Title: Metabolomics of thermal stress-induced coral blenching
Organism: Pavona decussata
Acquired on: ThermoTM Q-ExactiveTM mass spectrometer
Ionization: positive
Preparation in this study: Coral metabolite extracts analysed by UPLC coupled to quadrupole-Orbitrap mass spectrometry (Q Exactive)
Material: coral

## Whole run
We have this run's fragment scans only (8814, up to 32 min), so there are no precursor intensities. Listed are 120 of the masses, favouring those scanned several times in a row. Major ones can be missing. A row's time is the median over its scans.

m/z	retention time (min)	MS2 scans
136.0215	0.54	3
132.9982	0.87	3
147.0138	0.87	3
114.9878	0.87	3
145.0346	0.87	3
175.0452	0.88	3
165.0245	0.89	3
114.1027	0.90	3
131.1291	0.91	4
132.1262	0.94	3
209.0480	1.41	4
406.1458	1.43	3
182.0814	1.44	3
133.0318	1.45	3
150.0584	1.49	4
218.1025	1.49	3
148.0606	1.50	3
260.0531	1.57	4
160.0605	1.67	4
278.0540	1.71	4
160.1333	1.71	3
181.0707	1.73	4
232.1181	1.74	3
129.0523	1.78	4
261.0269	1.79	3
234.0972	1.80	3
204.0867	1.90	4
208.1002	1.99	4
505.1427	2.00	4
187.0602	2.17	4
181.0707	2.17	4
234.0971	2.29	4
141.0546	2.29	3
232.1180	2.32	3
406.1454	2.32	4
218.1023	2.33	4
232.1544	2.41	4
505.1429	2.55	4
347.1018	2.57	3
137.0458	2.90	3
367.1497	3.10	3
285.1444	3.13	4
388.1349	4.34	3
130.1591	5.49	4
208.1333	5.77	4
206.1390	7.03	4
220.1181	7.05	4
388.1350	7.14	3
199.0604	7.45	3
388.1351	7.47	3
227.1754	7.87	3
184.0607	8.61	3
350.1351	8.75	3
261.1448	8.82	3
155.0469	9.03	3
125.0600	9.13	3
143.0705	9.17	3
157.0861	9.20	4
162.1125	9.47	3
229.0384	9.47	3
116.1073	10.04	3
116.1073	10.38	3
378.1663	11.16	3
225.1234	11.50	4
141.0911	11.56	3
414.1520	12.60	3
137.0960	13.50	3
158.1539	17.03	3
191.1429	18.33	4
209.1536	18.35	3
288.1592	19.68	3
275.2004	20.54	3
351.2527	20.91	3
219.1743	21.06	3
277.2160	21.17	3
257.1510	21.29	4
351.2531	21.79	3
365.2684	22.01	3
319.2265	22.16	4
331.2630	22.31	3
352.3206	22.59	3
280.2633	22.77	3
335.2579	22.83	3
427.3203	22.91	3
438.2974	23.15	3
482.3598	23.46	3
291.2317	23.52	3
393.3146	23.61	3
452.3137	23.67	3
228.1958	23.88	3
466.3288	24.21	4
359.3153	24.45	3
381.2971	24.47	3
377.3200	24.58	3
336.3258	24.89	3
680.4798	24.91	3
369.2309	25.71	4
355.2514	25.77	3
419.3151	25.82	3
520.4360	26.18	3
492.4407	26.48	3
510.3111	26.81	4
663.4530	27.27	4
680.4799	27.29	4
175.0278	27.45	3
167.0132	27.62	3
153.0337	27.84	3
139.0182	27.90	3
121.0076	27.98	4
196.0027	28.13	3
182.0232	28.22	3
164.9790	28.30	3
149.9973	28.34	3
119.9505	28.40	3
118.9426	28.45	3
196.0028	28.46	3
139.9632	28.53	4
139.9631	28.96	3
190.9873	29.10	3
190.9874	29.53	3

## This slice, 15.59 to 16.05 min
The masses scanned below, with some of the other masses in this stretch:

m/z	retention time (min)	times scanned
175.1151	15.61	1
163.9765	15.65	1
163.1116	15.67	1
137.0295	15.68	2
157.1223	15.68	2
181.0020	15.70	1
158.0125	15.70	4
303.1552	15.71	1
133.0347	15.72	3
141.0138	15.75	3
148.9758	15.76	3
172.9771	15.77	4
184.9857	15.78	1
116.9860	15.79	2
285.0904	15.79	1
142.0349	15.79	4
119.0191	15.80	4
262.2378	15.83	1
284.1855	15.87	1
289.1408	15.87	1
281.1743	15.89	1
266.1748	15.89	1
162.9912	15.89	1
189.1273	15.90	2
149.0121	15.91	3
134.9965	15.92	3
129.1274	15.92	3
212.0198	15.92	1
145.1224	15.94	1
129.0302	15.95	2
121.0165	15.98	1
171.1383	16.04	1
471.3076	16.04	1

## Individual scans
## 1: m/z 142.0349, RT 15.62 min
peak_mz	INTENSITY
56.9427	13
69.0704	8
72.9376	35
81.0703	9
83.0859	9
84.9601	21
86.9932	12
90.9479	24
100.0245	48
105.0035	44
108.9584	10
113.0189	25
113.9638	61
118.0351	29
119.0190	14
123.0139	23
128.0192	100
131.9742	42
Mass differences fit C2H2O to 100.0245.

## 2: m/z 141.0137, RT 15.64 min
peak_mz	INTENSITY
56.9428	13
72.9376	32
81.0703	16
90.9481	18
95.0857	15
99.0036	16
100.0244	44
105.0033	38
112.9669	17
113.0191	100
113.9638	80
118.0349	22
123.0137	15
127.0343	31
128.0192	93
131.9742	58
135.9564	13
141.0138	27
Likely inorganic or metal-containing ion. A better scan would help confirm this. Estimated probability 0.78.

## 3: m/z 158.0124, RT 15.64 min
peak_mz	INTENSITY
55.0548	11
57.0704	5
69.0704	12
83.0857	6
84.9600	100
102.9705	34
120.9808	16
Reads as calcium adduct ion (CaC4H8NO3+). Estimated probability 0.67.

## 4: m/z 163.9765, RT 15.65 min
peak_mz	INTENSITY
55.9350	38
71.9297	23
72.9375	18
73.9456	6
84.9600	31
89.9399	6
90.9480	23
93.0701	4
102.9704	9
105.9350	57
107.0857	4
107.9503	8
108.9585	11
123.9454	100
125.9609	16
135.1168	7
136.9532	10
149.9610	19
Likely inorganic or metal-containing ion. Estimated probability 0.80.

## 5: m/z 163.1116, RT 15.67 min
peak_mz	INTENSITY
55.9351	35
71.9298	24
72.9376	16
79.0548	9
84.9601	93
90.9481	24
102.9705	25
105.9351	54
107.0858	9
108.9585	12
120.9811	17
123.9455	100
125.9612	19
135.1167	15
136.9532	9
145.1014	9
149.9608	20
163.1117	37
The ion is C11H15O+. This ion alone may not settle the call. Much of the strong signal is not assigned to this ion.

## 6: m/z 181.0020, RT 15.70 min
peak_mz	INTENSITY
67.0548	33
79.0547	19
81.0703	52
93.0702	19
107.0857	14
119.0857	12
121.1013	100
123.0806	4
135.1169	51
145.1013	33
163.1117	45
Not annotated.

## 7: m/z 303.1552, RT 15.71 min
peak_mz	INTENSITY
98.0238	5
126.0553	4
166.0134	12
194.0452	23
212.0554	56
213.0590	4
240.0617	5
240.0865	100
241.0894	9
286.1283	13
Best ion formula, uncertain: C13H23N2O6+. Estimated probability 0.75.

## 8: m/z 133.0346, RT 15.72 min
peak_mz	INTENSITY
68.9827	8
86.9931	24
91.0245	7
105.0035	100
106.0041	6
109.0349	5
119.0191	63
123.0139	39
Reads as magnesium adduct ion (MgC3H9O4+). Estimated probability 0.97.

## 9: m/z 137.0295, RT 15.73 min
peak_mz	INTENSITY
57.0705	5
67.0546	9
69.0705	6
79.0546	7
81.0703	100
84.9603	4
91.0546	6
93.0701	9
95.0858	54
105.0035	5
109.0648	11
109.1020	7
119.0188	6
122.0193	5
Low-mass fragments fit 91.0546 C7H7+.

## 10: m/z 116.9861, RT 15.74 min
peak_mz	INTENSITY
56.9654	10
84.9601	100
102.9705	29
Likely inorganic or metal-containing ion. Estimated probability 0.80.

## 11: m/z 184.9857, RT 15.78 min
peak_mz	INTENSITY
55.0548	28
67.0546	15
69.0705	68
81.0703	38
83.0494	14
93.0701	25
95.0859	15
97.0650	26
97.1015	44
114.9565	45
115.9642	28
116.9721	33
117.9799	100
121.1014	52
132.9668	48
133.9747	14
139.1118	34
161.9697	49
Likely inorganic or metal-containing ion. A better scan would help confirm this. Estimated probability 0.78.

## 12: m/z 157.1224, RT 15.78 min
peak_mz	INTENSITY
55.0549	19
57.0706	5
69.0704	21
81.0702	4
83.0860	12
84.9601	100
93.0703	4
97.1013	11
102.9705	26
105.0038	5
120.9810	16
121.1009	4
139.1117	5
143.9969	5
Ion C9H17O2+, likely [M+H]+ of C9H16O2; structure open. Much of the strong signal is not assigned to this ion.

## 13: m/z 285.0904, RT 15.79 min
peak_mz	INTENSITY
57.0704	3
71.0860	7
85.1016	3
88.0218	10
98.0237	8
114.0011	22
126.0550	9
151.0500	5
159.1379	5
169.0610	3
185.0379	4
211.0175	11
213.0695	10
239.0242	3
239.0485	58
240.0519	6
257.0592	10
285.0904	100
Best ion formula, uncertain: C12H17N2O4S+. Estimated probability 0.79.

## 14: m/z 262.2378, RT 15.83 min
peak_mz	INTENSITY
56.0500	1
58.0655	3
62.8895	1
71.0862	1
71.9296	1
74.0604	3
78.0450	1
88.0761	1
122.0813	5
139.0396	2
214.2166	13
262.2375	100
Tentatively N,N-bis(2-hydroxyethyl)decan-1-amine oxide, CCCCCCCCCC[N+]([O-])(CCO)CCO or a related isomer (C14H31NO3, [M+H]+). Estimated probability 0.62.

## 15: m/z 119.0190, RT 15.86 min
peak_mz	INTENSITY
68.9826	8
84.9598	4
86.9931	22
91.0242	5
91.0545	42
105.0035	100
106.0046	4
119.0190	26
Reads as magnesium adduct ion (MgC2H7O4+). Estimated probability 0.97.

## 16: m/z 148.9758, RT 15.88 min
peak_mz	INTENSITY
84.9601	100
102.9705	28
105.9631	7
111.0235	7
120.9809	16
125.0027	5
Mass differences fit CO to 120.9809, CH2O2 to 102.9705, CH2O2 + H2O to 84.9601.

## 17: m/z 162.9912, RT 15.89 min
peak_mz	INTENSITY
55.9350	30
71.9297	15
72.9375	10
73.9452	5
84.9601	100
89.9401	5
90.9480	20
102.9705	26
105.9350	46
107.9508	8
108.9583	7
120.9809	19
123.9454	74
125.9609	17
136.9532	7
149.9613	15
Likely inorganic or metal-containing ion. Estimated probability 0.80.

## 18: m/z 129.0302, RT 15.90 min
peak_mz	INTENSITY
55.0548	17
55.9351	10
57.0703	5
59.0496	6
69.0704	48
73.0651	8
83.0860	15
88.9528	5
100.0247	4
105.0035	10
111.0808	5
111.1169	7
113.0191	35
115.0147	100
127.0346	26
Unknown.

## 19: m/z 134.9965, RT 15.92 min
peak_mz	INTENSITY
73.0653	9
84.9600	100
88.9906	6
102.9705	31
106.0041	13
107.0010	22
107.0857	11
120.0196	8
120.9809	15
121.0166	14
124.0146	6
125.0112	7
Likely metal adduct ion. Estimated probability 0.83.

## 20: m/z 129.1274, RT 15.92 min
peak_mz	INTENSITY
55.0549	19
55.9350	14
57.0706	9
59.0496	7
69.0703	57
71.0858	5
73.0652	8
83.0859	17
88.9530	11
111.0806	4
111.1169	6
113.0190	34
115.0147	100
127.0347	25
Ion C8H17O+, likely [M+H]+ of C8H16O; structure open. Much of the strong signal is not assigned to this ion.

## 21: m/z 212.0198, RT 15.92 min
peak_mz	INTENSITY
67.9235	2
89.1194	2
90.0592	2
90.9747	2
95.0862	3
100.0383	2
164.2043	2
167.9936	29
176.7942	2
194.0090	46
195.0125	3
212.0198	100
[M+H]+ of C9H9NOS2, probably 2-(1,3-benzothiazol-2-ylsulfanyl)ethanol, OCCSc1nc2ccccc2s1. Estimated probability 0.74. Likely class: Benzothiazoles. A better scan would help confirm this.
Candidates for C9H9NOS2 [M+H]+, with the chance of each: 2-(1,3-benzothiazol-2-ylsulfanyl)ethanol, OCCSc1nc2ccccc2s1, p=0.74 | something else, p=0.26

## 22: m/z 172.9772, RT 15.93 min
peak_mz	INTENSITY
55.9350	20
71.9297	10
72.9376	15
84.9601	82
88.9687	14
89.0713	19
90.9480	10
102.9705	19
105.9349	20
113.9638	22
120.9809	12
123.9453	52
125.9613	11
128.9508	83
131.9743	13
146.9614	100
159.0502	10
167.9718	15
Likely inorganic or metal-containing ion. Estimated probability 0.80.

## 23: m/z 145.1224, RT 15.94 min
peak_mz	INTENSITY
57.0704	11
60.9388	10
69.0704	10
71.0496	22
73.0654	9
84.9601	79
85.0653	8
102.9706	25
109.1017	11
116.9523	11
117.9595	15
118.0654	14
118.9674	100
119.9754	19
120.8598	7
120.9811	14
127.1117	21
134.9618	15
Ion C8H17O2+, likely [M+H]+ of C8H16O2; structure open. Much of the strong signal is not assigned to this ion.

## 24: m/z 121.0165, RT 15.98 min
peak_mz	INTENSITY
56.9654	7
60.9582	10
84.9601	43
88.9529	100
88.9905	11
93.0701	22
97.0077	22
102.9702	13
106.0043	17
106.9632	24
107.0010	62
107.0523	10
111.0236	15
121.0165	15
Mass differences fit CH4O to 88.9905.

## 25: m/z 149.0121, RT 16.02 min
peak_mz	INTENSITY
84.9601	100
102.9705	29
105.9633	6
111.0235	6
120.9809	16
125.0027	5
Reads as calcium adduct ion (CaC3H9O4+). Estimated probability 0.72.

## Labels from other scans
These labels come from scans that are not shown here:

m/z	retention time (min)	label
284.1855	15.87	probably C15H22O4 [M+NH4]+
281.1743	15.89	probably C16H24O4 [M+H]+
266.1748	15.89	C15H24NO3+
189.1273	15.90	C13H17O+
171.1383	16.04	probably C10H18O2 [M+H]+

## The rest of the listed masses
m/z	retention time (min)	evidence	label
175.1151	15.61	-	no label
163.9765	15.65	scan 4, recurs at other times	probably an inorganic or metal-containing ion (perhaps background, or a peak's tail)
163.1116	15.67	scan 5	probably C11H15O+ (the spectrum may be mixed)
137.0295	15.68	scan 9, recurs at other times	no label (perhaps background, or a peak's tail)
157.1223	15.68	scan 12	probably C9H16O2 [M+H]+ (the spectrum may be mixed)
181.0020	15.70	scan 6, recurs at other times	no label (perhaps background, or a peak's tail)
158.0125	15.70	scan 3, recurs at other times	probably a calcium adduct ion (perhaps background, or a peak's tail)
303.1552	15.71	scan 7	tentatively C13H23N2O6+
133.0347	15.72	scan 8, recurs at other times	probably a magnesium adduct ion (perhaps background, or a peak's tail)
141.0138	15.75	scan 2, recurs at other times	probably an inorganic or metal-containing ion (perhaps background, or a peak's tail)
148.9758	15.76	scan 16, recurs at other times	no label (perhaps background, or a peak's tail)
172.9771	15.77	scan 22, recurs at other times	probably an inorganic or metal-containing ion (perhaps background, or a peak's tail)
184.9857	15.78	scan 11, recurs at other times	probably an inorganic or metal-containing ion (perhaps background, or a peak's tail)
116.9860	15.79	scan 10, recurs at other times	probably an inorganic or metal-containing ion (perhaps background, or a peak's tail)
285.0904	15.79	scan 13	tentatively C12H17N2O4S+
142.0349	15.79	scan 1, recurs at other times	no label (perhaps background, or a peak's tail)
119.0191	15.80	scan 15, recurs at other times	probably a magnesium adduct ion (perhaps background, or a peak's tail)
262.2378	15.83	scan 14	tentatively N,N-bis(2-hydroxyethyl)decan-1-amine oxide or an isomer, C14H31NO3 [M+H]+, usually a lab contaminant
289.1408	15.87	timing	probably [M+Na]+ of the molecule that gives 284.1855 (C15H22O4)
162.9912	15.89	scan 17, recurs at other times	probably an inorganic or metal-containing ion (perhaps background, or a peak's tail)
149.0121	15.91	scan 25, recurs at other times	probably a calcium adduct ion (perhaps background, or a peak's tail)
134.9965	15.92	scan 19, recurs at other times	probably a metal adduct ion (perhaps background, or a peak's tail)
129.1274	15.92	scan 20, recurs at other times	probably C8H16O [M+H]+ (the spectrum may be mixed) (perhaps background, or a peak's tail)
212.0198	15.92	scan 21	likely 2-(1,3-benzothiazol-2-ylsulfanyl)ethanol, C9H9NOS2 [M+H]+, usually a lab contaminant
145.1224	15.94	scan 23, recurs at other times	probably C8H16O2 [M+H]+ (the spectrum may be mixed) (perhaps background, or a peak's tail)
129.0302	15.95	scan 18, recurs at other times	no label (perhaps background, or a peak's tail)
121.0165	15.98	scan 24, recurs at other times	no label (perhaps background, or a peak's tail)
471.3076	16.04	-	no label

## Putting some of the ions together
- At 15.87 min, 2 masses probably come from one molecule, C15H22O4: 284.1855 [M+NH4]+ and 289.1408 [M+Na]+.